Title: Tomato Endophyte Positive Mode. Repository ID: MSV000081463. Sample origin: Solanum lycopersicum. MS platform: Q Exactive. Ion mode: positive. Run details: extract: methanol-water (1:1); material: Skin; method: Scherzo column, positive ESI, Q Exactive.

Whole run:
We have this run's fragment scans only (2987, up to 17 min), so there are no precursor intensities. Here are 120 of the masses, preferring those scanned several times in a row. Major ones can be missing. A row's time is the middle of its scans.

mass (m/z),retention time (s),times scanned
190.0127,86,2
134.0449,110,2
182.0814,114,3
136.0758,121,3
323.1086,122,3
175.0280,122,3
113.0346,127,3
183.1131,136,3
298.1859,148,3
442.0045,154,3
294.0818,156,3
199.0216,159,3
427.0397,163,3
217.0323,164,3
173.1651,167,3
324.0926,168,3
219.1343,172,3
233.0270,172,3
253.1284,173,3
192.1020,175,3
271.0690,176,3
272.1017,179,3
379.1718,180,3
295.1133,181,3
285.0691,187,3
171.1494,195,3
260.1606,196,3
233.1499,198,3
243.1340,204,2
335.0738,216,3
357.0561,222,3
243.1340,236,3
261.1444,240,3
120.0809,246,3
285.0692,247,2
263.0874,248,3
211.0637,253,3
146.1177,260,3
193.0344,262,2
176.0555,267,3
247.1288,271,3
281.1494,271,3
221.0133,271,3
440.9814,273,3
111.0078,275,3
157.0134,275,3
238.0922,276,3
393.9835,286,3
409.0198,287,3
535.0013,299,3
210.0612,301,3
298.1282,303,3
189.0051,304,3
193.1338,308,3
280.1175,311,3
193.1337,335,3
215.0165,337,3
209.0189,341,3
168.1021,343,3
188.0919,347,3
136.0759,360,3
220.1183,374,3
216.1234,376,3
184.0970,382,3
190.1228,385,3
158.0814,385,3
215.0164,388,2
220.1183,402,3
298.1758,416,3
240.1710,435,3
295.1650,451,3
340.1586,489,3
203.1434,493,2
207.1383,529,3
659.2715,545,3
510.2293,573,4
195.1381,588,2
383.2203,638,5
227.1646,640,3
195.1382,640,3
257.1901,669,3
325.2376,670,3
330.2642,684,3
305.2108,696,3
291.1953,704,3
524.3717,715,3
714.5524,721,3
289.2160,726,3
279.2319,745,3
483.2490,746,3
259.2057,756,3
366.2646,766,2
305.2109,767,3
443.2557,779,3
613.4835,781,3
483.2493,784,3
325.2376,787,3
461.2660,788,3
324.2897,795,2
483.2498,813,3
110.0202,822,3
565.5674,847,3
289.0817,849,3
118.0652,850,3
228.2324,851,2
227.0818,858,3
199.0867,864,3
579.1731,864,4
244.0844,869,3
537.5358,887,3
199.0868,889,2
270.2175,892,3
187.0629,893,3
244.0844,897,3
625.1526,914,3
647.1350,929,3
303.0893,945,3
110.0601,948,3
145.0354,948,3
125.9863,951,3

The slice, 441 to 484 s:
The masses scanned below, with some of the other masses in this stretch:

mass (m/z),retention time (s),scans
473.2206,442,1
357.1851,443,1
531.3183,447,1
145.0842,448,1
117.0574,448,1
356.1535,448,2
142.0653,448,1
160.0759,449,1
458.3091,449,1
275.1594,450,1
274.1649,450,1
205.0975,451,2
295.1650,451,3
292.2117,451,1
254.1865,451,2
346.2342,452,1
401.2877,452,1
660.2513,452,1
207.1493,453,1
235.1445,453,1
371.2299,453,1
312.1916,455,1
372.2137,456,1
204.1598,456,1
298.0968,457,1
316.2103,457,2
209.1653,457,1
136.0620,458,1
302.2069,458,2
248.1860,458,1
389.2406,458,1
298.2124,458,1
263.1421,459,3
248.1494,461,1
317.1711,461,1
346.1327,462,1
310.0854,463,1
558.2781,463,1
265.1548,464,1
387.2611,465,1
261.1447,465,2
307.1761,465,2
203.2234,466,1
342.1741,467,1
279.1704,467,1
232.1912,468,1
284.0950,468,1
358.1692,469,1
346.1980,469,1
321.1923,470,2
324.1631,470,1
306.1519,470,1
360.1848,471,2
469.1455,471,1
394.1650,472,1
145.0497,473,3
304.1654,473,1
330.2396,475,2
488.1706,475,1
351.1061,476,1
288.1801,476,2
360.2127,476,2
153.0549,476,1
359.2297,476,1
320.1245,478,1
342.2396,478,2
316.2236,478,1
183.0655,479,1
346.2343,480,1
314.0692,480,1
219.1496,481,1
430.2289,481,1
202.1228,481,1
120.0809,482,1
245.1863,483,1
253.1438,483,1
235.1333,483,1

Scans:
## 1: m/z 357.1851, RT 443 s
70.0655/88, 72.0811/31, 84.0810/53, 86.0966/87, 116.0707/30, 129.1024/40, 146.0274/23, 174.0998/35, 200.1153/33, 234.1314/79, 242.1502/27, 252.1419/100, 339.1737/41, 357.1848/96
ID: Mass differences fit H2O to 339.1737. Ranked ion formulas (unconfirmed): C17H29N2O4S+, score 0.69. Top candidate: [M+H]+ of C17H28N2O4S. Under C17H29N2O4S+: fragments: 339.1737 C17H27N2O3S+, 252.1419 C14H22NOS+, 234.1314 C14H20NS+, 146.0274 C5H8NO2S+, 129.1024 C6H13N2O+, 116.0707 C5H10NO2+, 86.0966 C5H12N+, 84.0810 C5H10N+, 72.0811 C4H10N+, 70.0655 C4H8N+. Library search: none.

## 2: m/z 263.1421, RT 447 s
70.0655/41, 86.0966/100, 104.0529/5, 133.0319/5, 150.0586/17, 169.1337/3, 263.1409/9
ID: Ion C11H23N2O3S+, likely [M+H]+ of C11H22N2O3S; structure open. (p = 0.95). Likely class: Carboxylic acids and derivatives.
Peaks: 70.0655: C4H8N+ | 86.0966: C5H12N+ | 104.0529: C4H10NS+ | 133.0319: C5H9O2S+ | 150.0586: C5H12NO2S+ | 263.1409: C11H23N2O3S+ (precursor)
Candidates for C11H22N2O3S [M+H]+, with the chance of each: Leu-met, CSCCC(NC(=O)C(N)CC(C)C)C(=O)O (0.17) | H-Ile-Met-OH, CCC(C)C(N)C(=O)NC(CCSC)C(=O)O (0.07) | none of these (0.76)

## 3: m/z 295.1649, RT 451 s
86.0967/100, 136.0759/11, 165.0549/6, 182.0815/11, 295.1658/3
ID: [M+H]+ of C15H22N2O4; a weak lead is H-Leu-Tyr-OH, CC(C)CC(N)C(=O)NC(Cc1ccc(O)cc1)C(=O)O or something close to it. (p = 0.65). Likely class: Carboxylic acids and derivatives.
Peaks: 86.0967: C5H12N+ | 136.0759: C8H10NO+ | 165.0549: C9H9O3+ | 182.0815: C9H12NO3+ | 295.1658: C15H23N2O4+ (precursor)

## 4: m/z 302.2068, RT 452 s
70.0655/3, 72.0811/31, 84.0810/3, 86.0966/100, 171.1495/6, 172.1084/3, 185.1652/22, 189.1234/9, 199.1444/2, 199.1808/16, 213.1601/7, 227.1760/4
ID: [M+H]+ of C14H27N3O4; a weak lead is Ile-Val-Ala, CCC(C)C(N)C(=O)NC(C(=O)NC(C)C(=O)O)C(C)C or something close to it. (p = 0.51).
Peaks: 72.0811: C4H10N+ | 86.0966: C5H12N+ | 171.1495: C9H19N2O+ | 185.1652: C10H21N2O+ | 189.1234: C8H17N2O3+ | 199.1808: C11H23N2O+ | 213.1601: C11H21N2O2+ (loss of C3H7NO2) | 227.1760: C12H23N2O2+ (loss of C2H5NO2)
Candidates for C14H27N3O4 [M+H]+, with the chance of each: Ile-Val-Ala, CCC(C)C(N)C(=O)NC(C(=O)NC(C)C(=O)O)C(C)C (0.14) | Val-Ile-Ala, CCC(C)C(NC(=O)C(N)C(C)C)C(=O)NC(C)C(=O)O (0.04) | Leu-Val-Ala, CC(C)CC(N)C(=O)NC(C(=O)NC(C)C(=O)O)C(C)C (0.03) | none of these (0.79)

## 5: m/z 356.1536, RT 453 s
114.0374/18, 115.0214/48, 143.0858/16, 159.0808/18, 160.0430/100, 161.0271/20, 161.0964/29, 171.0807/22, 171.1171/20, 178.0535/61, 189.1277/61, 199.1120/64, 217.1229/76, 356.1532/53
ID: Ion C17H26NO5S+, likely [M+H]+ of C17H25NO5S; structure open. This scan alone may not settle the call. (p = 0.80).
Peaks: 114.0374: C5H8NS+ | 115.0214: C5H7OS+ | 143.0858: C11H11+ | 159.0808: C11H11O+ | 160.0430: C6H10NO2S+ | 161.0271: C6H9O3S+ | 161.0964: C11H13O+ | 171.0807: C12H11O+ | 171.1171: C13H15+ | 178.0535: C6H12NO3S+ | 189.1277: C13H17O+ | 199.1120: C14H15O+ | 217.1229: C14H17O2+ | 356.1532: C17H26NO5S+ (precursor)

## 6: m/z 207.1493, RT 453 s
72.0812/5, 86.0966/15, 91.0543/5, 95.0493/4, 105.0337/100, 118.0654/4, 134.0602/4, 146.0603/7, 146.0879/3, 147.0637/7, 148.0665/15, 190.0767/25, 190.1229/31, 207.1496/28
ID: [M+H]+ of C12H18N2O, probably N-(5-aminopentyl)benzamide, NCCCCCNC(=O)c1ccccc1. (p = 0.77). Likely class: Benzene and substituted derivatives.
Peaks: 72.0812: C4H10N+ | 86.0966: C5H12N+ | 91.0543: C7H7+ | 95.0493: C6H7O+ | 105.0337: C7H5O+ benzoyl | 134.0602: C8H8NO+ (loss of C4H11N) | 190.1229: C12H16NO+ (loss of NH3) | 207.1496: C12H19N2O+ (precursor)
Candidates for C12H18N2O [M+H]+, with the chance of each: N-(5-aminopentyl)benzamide, NCCCCCNC(=O)c1ccccc1 (0.77) | none of these (0.23)

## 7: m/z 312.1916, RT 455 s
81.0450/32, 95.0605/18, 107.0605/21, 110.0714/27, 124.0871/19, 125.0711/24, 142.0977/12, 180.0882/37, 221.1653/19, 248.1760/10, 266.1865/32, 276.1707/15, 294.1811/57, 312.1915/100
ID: Ion C15H26N3O4+, likely [M+H]+ of C15H25N3O4; structure open. (p = 0.88).
Peaks: 81.0450: C4H5N2+ | 95.0605: C5H7N2+ | 107.0605: C6H7N2+ | 110.0714: C5H8N3+ | 124.0871: C6H10N3+ | 125.0711: C6H9N2O+ | 142.0977: C6H12N3O+ | 221.1653: C13H21N2O+ (loss of C2H5NO3) | 248.1760: C14H22N3O+ (loss of CH2O2 + H2O) | 266.1865: C14H24N3O2+ (loss of CH2O2) | 276.1707: C15H22N3O2+ (loss of 2 H2O) | 294.1811: C15H24N3O3+ (loss of H2O) | 312.1915: C15H26N3O4+ (precursor)
Candidates for C15H25N3O4 [M+H]+, with the chance of each: O=C(O)CCCCCCCC(=O)NC(CO)Cc1cnc[nH]1 (in silico) (0.22) | none of these (0.78)

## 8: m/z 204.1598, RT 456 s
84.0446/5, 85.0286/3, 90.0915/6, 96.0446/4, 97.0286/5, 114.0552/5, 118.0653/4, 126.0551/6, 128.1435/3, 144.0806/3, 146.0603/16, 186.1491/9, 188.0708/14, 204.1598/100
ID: Tentative composition C10H22NO3+. This spectrum alone may not be enough to confirm it.

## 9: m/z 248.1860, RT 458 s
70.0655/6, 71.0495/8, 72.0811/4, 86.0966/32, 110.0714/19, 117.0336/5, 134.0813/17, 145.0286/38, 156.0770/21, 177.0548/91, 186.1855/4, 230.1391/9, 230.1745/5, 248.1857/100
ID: The ion is C12H26NO4+. Another ion of the same compound would help confirm this.

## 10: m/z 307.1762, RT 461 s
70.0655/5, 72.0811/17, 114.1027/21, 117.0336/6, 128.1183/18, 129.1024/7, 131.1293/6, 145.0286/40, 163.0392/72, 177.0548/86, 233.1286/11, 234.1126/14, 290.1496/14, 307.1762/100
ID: [M+H]+ of C15H22N4O3; probably Feruloyl agmatine, COc1cc(C=CC(=O)NCCCCNC(=N)N)ccc1O or a near isomer. (p = 0.71).
Peaks: 70.0655: C4H8N+ | 72.0811: C4H10N+ | 114.1027: C5H12N3+ | 117.0336: C8H5O+ | 128.1183: C6H14N3+ | 129.1024: C6H13N2O+ | 131.1293: C5H15N4+ | 145.0286: C9H5O2+ | 163.0392: C9H7O3+ | 177.0548: C10H9O3+ | 233.1286: C13H17N2O2+ (loss of C2H6N2O) | 234.1126: C13H16NO3+ (loss of C2H7N3) | 290.1496: C15H20N3O3+ (loss of NH3) | 307.1762: C15H23N4O3+ (precursor)
Candidates for C15H22N4O3 [M+H]+, with the chance of each: Feruloyl agmatine, COc1cc(C=CC(=O)NCCCCNC(=N)N)ccc1O (0.27) | none of these (0.73)

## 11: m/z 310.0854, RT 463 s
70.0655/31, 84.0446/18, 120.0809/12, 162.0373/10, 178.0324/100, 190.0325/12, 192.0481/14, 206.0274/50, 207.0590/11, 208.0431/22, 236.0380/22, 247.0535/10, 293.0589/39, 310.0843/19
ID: Ion C13H16N3O4S+, likely [M+H]+ of C13H15N3O4S; structure open. (p = 0.87). Likely class: Carboxylic acids and derivatives.
Peaks: 70.0655: C4H8N+ | 84.0446: C4H6NO+ | 120.0809: C8H10N+ | 162.0373: C9H8NS+ | 178.0324: C9H8NOS+ | 190.0325: C10H8NOS+ | 192.0481: C10H10NOS+ | 206.0274: C10H8NO2S+ | 207.0590: C10H11N2OS+ | 208.0431: C10H10NO2S+ | 236.0380: C11H10NO3S+ (loss of C2H6N2O) | 247.0535: C12H11N2O2S+ (loss of CH5NO2) | 293.0589: C13H13N2O4S+ (loss of NH3) | 310.0843: C13H16N3O4S+ (precursor)
Candidates for C13H15N3O4S [M+H]+, with the chance of each: NC(Cc1cc(O)c2c(c1)SCC=N2)C(=O)NCC(=O)O (in silico) (0.12) | CNC(=O)C1=Nc2c(O)cc(CC(N)C(=O)O)cc2SC1 (in silico) (0.05) | none of these (0.83)

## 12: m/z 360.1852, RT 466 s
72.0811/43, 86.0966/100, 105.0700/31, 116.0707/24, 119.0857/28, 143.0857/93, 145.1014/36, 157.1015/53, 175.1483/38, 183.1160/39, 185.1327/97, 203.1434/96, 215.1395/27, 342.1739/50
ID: Tentative composition C17H30NO5S+. (p = 0.50).
Peaks: 72.0811: C4H10N+ | 86.0966: C5H12N+ | 105.0700: C8H9+ | 116.0707: C5H10NO2+ | 119.0857: C9H11+ | 143.0857: C11H11+ | 145.1014: C11H13+ | 157.1015: C12H13+ | 175.1483: C13H19+ | 185.1327: C14H17+ | 203.1434: C14H19O+ | 342.1739: C17H28NO4S+ (loss of H2O)

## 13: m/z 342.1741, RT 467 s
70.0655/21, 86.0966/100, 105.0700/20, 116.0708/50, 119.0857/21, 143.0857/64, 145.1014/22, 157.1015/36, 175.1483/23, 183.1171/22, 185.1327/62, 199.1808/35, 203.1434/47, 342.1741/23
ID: Tentative composition C17H28NO4S+. (p = 0.54).
Peaks: 70.0655: C4H8N+ | 86.0966: C5H12N+ | 105.0700: C8H9+ | 116.0708: C5H10NO2+ | 119.0857: C9H11+ | 143.0857: C11H11+ | 145.1014: C11H13+ | 157.1015: C12H13+ | 175.1483: C13H19+ | 183.1171: C14H15+ | 185.1327: C14H17+ | 203.1434: C14H19O+ | 342.1741: C17H28NO4S+ (precursor)

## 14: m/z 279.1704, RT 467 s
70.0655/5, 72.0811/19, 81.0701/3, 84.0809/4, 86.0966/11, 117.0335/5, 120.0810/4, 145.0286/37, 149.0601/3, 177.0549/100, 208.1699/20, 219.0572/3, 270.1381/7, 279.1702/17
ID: Tentatively Feruloylcadaverine, COc1cc(C=CC(=O)NCCCCCN)ccc1O (C15H22N2O3, [M+H]+). (p = 0.52). Likely class: Cinnamic acids and derivatives.
Peaks: 70.0655: C4H8N+ | 72.0811: C4H10N+ | 86.0966: C5H12N+ | 117.0335: C8H5O+ | 120.0810: C8H10N+ | 145.0286: C9H5O2+ | 177.0549: C10H9O3+ | 208.1699: C13H22NO+ (loss of C2HNO2) | 279.1702: C15H23N2O3+ (precursor)
Candidates for C15H22N2O3 [M+H]+, with the chance of each: Feruloylcadaverine, COc1cc(C=CC(=O)NCCCCCN)ccc1O (0.52) | none of these (0.48)

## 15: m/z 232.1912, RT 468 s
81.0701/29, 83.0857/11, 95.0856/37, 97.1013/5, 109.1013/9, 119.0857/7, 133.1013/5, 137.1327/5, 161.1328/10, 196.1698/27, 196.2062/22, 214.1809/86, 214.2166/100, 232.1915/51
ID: Ion C12H26NO3+, likely [M+H]+ of C12H25NO3; structure open. (p = 0.75).
Peaks: 81.0701: C6H9+ | 83.0857: C6H11+ | 95.0856: C7H11+ | 97.1013: C7H13+ | 109.1013: C8H13+ | 119.0857: C9H11+ | 133.1013: C10H13+ | 137.1327: C10H17+ | 161.1328: C12H17+ | 196.1698: C12H22NO+ (loss of 2 H2O) | 214.1809: C12H24NO2+ (loss of H2O) | 232.1915: C12H26NO3+ (precursor)

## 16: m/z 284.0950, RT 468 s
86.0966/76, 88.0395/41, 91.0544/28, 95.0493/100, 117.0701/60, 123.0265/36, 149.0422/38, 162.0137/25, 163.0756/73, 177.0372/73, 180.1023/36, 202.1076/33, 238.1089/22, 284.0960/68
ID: Tentative composition C13H18NO4S+. (p = 0.70).
Peaks: 86.0966: C5H12N+ | 88.0395: C3H6NO2+ | 91.0544: C7H7+ | 95.0493: C6H7O+ | 117.0701: C9H9+ | 123.0265: C7H7S+ | 149.0422: C9H9S+ | 162.0137: C9H6OS+• | 163.0756: C10H11O2+ | 177.0372: C10H9OS+ | 180.1023: C10H14NO2+ | 202.1076: C9H16NO4+ (loss of C4H2S) | 284.0960: C13H18NO4S+ (precursor)

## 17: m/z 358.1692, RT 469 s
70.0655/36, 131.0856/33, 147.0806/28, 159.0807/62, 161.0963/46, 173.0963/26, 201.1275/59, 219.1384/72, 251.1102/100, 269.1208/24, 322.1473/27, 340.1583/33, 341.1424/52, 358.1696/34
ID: Tentative composition C17H28NO5S+. (p = 0.86).
Peaks: 70.0655: C4H8N+ | 131.0856: C10H11+ | 147.0806: C10H11O+ | 159.0807: C11H11O+ | 161.0963: C11H13O+ | 173.0963: C12H13O+ | 201.1275: C14H17O+ | 219.1384: C14H19O2+ | 251.1102: C14H19O2S+ | 269.1208: C14H21O3S+ (loss of C3H7NO2) | 322.1473: C17H24NO3S+ (loss of 2 H2O) | 340.1583: C17H26NO4S+ (loss of H2O) | 341.1424: C17H25O5S+ (loss of NH3) | 358.1696: C17H28NO5S+ (precursor)

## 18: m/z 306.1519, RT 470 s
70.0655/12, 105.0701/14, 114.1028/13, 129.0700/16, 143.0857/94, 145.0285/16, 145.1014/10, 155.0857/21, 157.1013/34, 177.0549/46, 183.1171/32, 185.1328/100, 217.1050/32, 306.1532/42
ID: Tentative composition C17H24NO2S+. Another ion of the same compound would help confirm this. (p = 0.82).
Peaks: 70.0655: C4H8N+ | 105.0701: C8H9+ | 129.0700: C10H9+ | 143.0857: C11H11+ | 145.0285: C9H5O2+ | 145.1014: C11H13+ | 155.0857: C12H11+ | 157.1013: C12H13+ | 183.1171: C14H15+ | 185.1328: C14H17+ | 217.1050: C14H17S+ (loss of C3H7NO2) | 306.1532: C17H24NO2S+ (precursor)

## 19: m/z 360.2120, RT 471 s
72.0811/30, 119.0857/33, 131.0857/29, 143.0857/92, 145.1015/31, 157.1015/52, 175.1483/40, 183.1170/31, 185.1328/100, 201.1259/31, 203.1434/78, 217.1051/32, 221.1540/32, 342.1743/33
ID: Tentative composition C16H30N3O6+. This scan alone may not settle the call. (p = 0.52).
Peaks: 72.0811: C4H10N+ | 119.0857: C9H11+ | 131.0857: C10H11+ | 143.0857: C11H11+ | 145.1015: C11H13+ | 157.1015: C12H13+ | 175.1483: C13H19+ | 183.1170: C14H15+ | 185.1328: C14H17+ | 203.1434: C14H19O+ | 221.1540: C14H21O2+

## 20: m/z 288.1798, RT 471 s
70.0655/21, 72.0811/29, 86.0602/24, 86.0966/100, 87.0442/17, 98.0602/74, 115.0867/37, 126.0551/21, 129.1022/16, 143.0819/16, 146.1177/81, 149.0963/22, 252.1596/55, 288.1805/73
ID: Ion C14H26NO5+, likely [M+H]+ of C14H25NO5; structure open. (p = 0.82).
Peaks: 70.0655: C4H8N+ | 72.0811: C4H10N+ | 86.0602: C4H8NO+ | 86.0966: C5H12N+ | 87.0442: C4H7O2+ | 98.0602: C5H8NO+ | 126.0551: C6H8NO2+ | 146.1177: C7H16NO2+ | 149.0963: C10H13O+ | 252.1596: C14H22NO3+ (loss of 2 H2O) | 288.1805: C14H26NO5+ (precursor)

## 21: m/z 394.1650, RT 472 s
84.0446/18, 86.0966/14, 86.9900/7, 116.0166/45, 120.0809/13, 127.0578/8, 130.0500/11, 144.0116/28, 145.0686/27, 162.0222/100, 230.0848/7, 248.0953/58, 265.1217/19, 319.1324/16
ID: [M+H]+ of C15H27N3O7S; a weak lead is NC(CCC(=O)NC(CSCCCCCO)C(=O)NCC(=O)O)C(=O)O or something close to it. (p = 0.52). Likely class: Carboxylic acids and derivatives.
Peaks: 84.0446: C4H6NO+ | 86.0966: C5H12N+ | 86.9900: C3H3OS+ | 116.0166: C4H6NOS+ | 120.0809: C8H10N+ | 127.0578: C7H11S+ | 130.0500: C5H8NO3+ | 144.0116: C5H6NO2S+ | 145.0686: C7H13OS+ | 162.0222: C5H8NO3S+ | 230.0848: C10H16NO3S+ | 248.0953: C10H18NO4S+ | 265.1217: C10H21N2O4S+ | 319.1324: C13H23N2O5S+ (loss of C2H5NO2)
Candidates for C15H27N3O7S [M+H]+, with the chance of each: NC(CCC(=O)NC(CSCCCCCO)C(=O)NCC(=O)O)C(=O)O (0.16) | CC(C)(CCO)SCC(NC(=O)CCC(N)C(=O)O)C(=O)NCC(=O)O (0.08) | CCCC(O)CSCC(NC(=O)CCC(N)C(=O)O)C(=O)NCC(=O)O (0.04) | none of these (0.72)

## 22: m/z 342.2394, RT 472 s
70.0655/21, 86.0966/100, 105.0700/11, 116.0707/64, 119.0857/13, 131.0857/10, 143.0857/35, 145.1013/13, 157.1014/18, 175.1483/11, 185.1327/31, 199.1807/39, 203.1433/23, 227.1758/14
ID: Ion C17H32N3O4+, likely [M+H]+ of C17H31N3O4; structure open. (p = 0.80).
Peaks: 70.0655: C4H8N+ | 86.0966: C5H12N+ | 105.0700: C8H9+ | 116.0707: C5H10NO2+ | 119.0857: C9H11+ | 131.0857: C10H11+ | 143.0857: C11H11+ | 145.1013: C11H13+ | 157.1014: C12H13+ | 175.1483: C13H19+ | 185.1327: C14H17+ | 199.1807: C11H23N2O+ | 203.1433: C14H19O+ | 227.1758: C12H23N2O2+
Candidates for C17H31N3O4 [M+H]+, with the chance of each: Ile-Ile-Pro, CCC(C)C(N)C(=O)NC(C(=O)N1CCCC1C(=O)O)C(C)CC (0.22) | Ile-Leu-Pro, CCC(C)C(N)C(=O)NC(CC(C)C)C(=O)N1CCCC1C(=O)O (0.16) | Leu-Leu-Pro, CC(C)CC(N)C(=O)NC(CC(C)C)C(=O)N1CCCC1C(=O)O (0.15) | Leu-Ile-Pro, CCC(C)C(NC(=O)C(N)CC(C)C)C(=O)N1CCCC1C(=O)O (0.09) | none of these (0.38)

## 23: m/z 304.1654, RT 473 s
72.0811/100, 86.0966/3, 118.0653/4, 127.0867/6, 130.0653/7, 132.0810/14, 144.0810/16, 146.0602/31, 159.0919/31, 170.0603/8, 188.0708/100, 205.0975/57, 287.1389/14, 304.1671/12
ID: [M+H]+ of C16H21N3O3. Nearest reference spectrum Val-trp, CC(C)C(N)C(=O)NC(Cc1c[nH]c2ccccc12)C(=O)O; the fit is partial, so an isomer is as likely. (Carboxylic acids and derivatives).
Peaks: 72.0811: C4H10N+ | 86.0966: C5H12N+ | 127.0867: C6H11N2O+ | 130.0653: C9H8N+ | 132.0810: C9H10N+ | 144.0810: C10H10N+ | 146.0602: C9H8NO+ | 159.0919: C10H11N2+ | 170.0603: C11H8NO+ | 188.0708: C11H10NO2+ | 205.0975: C11H13N2O2+ (loss of C5H9NO) | 287.1389: C16H19N2O3+ (loss of NH3) | 304.1671: C16H22N3O3+ (precursor)

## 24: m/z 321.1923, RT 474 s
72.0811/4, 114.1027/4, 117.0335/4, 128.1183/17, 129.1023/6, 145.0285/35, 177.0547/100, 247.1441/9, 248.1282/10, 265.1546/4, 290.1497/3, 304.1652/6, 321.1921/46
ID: Appears at about the same time as scan 23, and the two masses fit one molecule, C16H21N3O3, as [M+H]+ there and [M+NH4]+ here. So this ion is probably C16H25N4O3+.
Peaks: 114.1027: C5H12N3+ | 117.0335: C8H5O+ | 128.1183: C6H14N3+ | 129.1023: C6H13N2O+ | 145.0285: C9H5O2+ | 177.0547: C10H9O3+ | 247.1441: C14H19N2O2+ (loss of C2H6N2O) | 248.1282: C14H18NO3+ (loss of C2H7N3) | 290.1497: C15H20N3O3+ (loss of CH5N) | 304.1652: C16H22N3O3+ (loss of NH3) | 321.1921: C16H25N4O3+ (precursor)

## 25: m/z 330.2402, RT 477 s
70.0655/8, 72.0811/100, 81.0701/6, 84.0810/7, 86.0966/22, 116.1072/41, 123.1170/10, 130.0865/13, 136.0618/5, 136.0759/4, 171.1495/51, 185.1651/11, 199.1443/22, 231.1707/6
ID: Ion C16H32N3O4+, likely [M+H]+ of C16H31N3O4; structure open. This scan alone may not settle the call. (p = 0.74).
Peaks: 70.0655: C4H8N+ | 72.0811: C4H10N+ | 81.0701: C6H9+ | 84.0810: C5H10N+ | 86.0966: C5H12N+ | 116.1072: C6H14NO+ | 123.1170: C9H15+ | 130.0865: C6H12NO2+ | 136.0759: C8H10NO+ | 171.1495: C9H19N2O+ | 185.1651: C10H21N2O+ | 199.1443: C10H19N2O2+ | 231.1707: C11H23N2O3+ (loss of C5H9NO)
Candidates for C16H31N3O4 [M+H]+, with the chance of each: Val-Val-Leu, CC(C)CC(NC(=O)C(NC(=O)C(N)C(C)C)C(C)C)C(=O)O (0.21) | Val-Val-Ile, CCC(C)C(NC(=O)C(NC(=O)C(N)C(C)C)C(C)C)C(=O)O (0.13) | none of these (0.66)

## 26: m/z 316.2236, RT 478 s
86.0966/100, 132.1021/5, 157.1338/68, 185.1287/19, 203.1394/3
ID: Ion C15H30N3O4+, likely [M+H]+ of C15H29N3O4; structure open. (p = 0.99).
Peaks: 86.0966: C5H12N+ | 132.1021: C6H14NO2+ | 157.1338: C8H17N2O+ | 185.1287: C9H17N2O2+
Candidates for C15H29N3O4 [M+H]+, with the chance of each: Ala-Ile-Ile, CCC(C)C(NC(=O)C(NC(=O)C(C)N)C(C)CC)C(=O)O (0.08) | Ala-Ile-Leu, CCC(C)C(NC(=O)C(C)N)C(=O)NC(CC(C)C)C(=O)O (0.06) | Ala-Leu-Ile, CCC(C)C(NC(=O)C(CC(C)C)NC(=O)C(C)N)C(=O)O (0.05) | Ala-Leu-Leu, CC(C)CC(NC(=O)C(CC(C)C)NC(=O)C(C)N)C(=O)O (0.03) | none of these (0.78)

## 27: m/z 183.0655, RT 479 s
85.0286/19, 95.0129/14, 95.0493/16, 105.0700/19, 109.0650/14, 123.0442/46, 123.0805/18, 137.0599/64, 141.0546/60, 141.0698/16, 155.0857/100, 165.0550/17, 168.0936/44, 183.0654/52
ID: Ion C9H11O4+, likely [M+H]+ of C9H10O4; structure open. This scan alone may not settle the call. (p = 0.87).
Peaks: 85.0286: C4H5O2+ (loss of C5H6O2) | 95.0129: C5H3O2+ (loss of C4H8O2) | 95.0493: C6H7O+ (loss of C3H4O3) | 105.0700: C8H9+ (loss of CH2O4) | 109.0650: C7H9O+ (loss of C2H2O3) | 123.0442: C7H7O2+ (loss of C2H4O2) | 137.0599: C8H9O2+ (loss of CH2O2) | 141.0546: C7H9O3+ (loss of C2H2O) | 165.0550: C9H9O3+ (loss of H2O) | 183.0654: C9H11O4+ (precursor)

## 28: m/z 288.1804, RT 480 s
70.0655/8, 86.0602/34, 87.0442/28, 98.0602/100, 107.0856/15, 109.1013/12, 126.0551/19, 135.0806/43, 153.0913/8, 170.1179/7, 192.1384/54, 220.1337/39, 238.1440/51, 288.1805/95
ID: Ion C14H26NO5+, likely [M+H]+ of C14H25NO5; structure open. (p = 0.83). Likely class: Carboxylic acids and derivatives.
Peaks: 70.0655: C4H8N+ | 86.0602: C4H8NO+ | 87.0442: C4H7O2+ | 98.0602: C5H8NO+ | 107.0856: C8H11+ | 109.1013: C8H13+ | 126.0551: C6H8NO2+ | 135.0806: C9H11O+ | 153.0913: C9H13O2+ | 170.1179: C9H16NO2+ | 192.1384: C12H18NO+ | 220.1337: C13H18NO2+ | 238.1440: C13H20NO3+ | 288.1805: C14H26NO5+ (precursor)

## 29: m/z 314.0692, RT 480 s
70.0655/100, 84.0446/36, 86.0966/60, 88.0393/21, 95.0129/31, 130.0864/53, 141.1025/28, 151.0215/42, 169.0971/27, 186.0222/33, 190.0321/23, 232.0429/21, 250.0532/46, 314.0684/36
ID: Ion C13H16NO6S+, likely [M+H]+ of C13H15NO6S; structure open. (p = 0.73).
Peaks: 70.0655: C4H8N+ | 84.0446: C4H6NO+ | 86.0966: C5H12N+ | 88.0393: C3H6NO2+ | 95.0129: C5H3O2+ | 130.0864: C6H12NO2+ | 151.0215: C8H7OS+ | 186.0222: C7H8NO3S+ | 190.0321: C10H8NOS+ | 232.0429: C12H10NO2S+ | 250.0532: C12H12NO3S+ (loss of CH2O2 + H2O) | 314.0684: C13H16NO6S+ (precursor)
Candidates for C13H15NO6S [M+H]+, with the chance of each: NC(CSC1CC(=O)OC1=CC=CC=CC(=O)O)C(=O)O (in silico) (0.08) | CC(=O)C#CC(CO)=C1OC(=O)CC1SCC(N)C(=O)O (in silico) (0.03) | none of these (0.89)

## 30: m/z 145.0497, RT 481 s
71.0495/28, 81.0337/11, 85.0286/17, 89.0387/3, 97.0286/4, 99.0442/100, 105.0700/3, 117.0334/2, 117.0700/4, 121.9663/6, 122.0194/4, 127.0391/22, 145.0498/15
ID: The ion is C6H9O4+. (p = 1.00).
Peaks: 71.0495: C4H7O+ (loss of C2H2O3) | 81.0337: C5H5O+ (loss of CH2O2 + H2O) | 85.0286: C4H5O2+ (loss of C2H4O2) | 99.0442: C5H7O2+ (loss of CH2O2) | 127.0391: C6H7O3+ (loss of H2O) | 145.0498: C6H9O4+ (precursor)

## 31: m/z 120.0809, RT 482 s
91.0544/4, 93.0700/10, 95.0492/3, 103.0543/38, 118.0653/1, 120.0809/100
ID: The ion is C8H10N+. (p = 1.00).
Peaks: 91.0544: C7H7+ (loss of CH3N) | 93.0700: C7H9+ (loss of HCN) | 103.0543: C8H7+ (loss of NH3) | 120.0809: C8H10N+ (precursor)

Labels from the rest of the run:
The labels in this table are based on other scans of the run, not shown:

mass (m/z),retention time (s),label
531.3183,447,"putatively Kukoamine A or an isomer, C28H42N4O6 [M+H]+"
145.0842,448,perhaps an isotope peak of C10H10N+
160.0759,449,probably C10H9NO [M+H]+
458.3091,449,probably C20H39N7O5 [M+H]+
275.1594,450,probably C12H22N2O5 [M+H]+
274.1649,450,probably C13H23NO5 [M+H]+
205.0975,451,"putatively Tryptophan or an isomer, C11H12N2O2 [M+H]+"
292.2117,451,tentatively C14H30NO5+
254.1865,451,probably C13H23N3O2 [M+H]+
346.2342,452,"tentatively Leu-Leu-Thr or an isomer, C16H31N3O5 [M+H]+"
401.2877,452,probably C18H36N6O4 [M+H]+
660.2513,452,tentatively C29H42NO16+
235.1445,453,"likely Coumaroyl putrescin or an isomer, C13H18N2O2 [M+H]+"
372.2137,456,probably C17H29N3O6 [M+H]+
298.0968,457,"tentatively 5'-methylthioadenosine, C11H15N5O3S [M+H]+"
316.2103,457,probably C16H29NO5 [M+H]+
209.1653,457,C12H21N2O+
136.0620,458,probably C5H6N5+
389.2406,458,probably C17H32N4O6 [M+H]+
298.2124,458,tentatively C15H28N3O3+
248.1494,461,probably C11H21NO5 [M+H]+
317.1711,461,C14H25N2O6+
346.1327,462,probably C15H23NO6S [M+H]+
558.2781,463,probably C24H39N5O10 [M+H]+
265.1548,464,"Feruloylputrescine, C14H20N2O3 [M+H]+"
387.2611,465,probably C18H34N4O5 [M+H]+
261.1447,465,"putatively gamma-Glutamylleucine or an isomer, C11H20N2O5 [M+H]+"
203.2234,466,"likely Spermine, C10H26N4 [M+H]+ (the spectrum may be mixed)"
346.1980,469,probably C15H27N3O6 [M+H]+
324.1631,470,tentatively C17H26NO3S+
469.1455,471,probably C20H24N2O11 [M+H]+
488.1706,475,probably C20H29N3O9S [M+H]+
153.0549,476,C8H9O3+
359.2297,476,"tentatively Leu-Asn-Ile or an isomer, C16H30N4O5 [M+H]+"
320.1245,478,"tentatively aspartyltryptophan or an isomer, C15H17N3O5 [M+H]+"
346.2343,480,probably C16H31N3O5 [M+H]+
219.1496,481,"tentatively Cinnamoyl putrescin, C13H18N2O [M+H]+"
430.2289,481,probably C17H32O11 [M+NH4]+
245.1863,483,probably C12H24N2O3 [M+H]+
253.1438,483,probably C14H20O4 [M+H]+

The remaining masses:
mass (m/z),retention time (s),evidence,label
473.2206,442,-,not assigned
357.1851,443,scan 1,not assigned
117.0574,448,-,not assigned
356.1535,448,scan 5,probably C17H25NO5S [M+H]+
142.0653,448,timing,probably [M+H-H2O]+ of the molecule that gives 160.0759 (C10H9NO)
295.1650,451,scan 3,"tentatively H-Leu-Tyr-OH or an isomer, C15H22N2O4 [M+H]+"
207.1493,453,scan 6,"likely N-(5-aminopentyl)benzamide, C12H18N2O [M+H]+"
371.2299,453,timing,probably [M+H-H2O]+ of the molecule that gives 389.2406 (C17H32N4O6)
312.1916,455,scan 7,probably C15H25N3O4 [M+H]+
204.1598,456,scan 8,tentatively C10H22NO3+
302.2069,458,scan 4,"tentatively Ile-Val-Ala or an isomer, C14H27N3O4 [M+H]+"
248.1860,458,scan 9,probably C12H26NO4+
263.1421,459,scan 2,probably C11H22N2O3S [M+H]+
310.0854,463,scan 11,probably C13H15N3O4S [M+H]+
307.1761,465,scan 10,"likely Feruloyl agmatine or an isomer, C15H22N4O3 [M+H]+"
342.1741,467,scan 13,tentatively C17H28NO4S+
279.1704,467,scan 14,"tentatively Feruloylcadaverine, C15H22N2O3 [M+H]+"
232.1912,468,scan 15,probably C12H25NO3 [M+H]+
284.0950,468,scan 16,tentatively C13H18NO4S+
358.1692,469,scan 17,tentatively C17H28NO5S+
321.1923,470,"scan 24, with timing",probably [M+NH4]+ of the molecule that gives 304.1654 (tentatively Val-trp or an isomer)
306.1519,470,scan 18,tentatively C17H24NO2S+
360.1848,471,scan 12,tentatively C17H30NO5S+
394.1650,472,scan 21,"tentatively NC(CCC(=O)NC(CSCCCCCO)C(=O)NCC(=O)O)C(=O)O or an isomer, C15H27N3O7S [M+H]+"
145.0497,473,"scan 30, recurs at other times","C6H9O4+ (perhaps background, or a peak's tail)"
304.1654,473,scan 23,"tentatively Val-trp or an isomer, C16H21N3O3 [M+H]+"
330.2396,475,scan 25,probably C16H31N3O4 [M+H]+
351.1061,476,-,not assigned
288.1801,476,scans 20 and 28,probably C14H25NO5 [M+H]+
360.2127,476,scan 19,tentatively C16H30N3O6+
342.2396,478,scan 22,probably C17H31N3O4 [M+H]+
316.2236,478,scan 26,probably C15H29N3O4 [M+H]+
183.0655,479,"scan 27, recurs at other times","probably C9H10O4 [M+H]+ (perhaps background, or a peak's tail)"
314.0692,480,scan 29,probably C13H15NO6S [M+H]+
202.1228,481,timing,probably [M+H-NH3]+ of the molecule that gives 219.1496 (tentatively Cinnamoyl putrescin)
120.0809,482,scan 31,C8H10N+
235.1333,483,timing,probably [M+H-H2O]+ of the molecule that gives 253.1438 (C14H20O4)

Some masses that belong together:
- At 449 s, 2 masses probably come from one molecule, C10H9NO: 160.0759 [M+H]+ and 142.0653 [M+H-H2O]+.
- At 458 s, 2 masses probably come from one molecule, C17H32N4O6: 389.2406 [M+H]+ and 371.2299 [M+H-H2O]+.
- At 473 s, 2 masses probably come from one molecule, tentatively Val-trp or an isomer (C16H21N3O3): 304.1654 [M+H]+ and 321.1923 [M+NH4]+.
- At 481 s, 2 masses probably come from one molecule, tentatively Cinnamoyl putrescin (C13H18N2O): 219.1496 [M+H]+ and 202.1228 [M+H-NH3]+.
- At 483 s, 2 masses probably come from one molecule, C14H20O4: 253.1438 [M+H]+ and 235.1333 [M+H-H2O]+.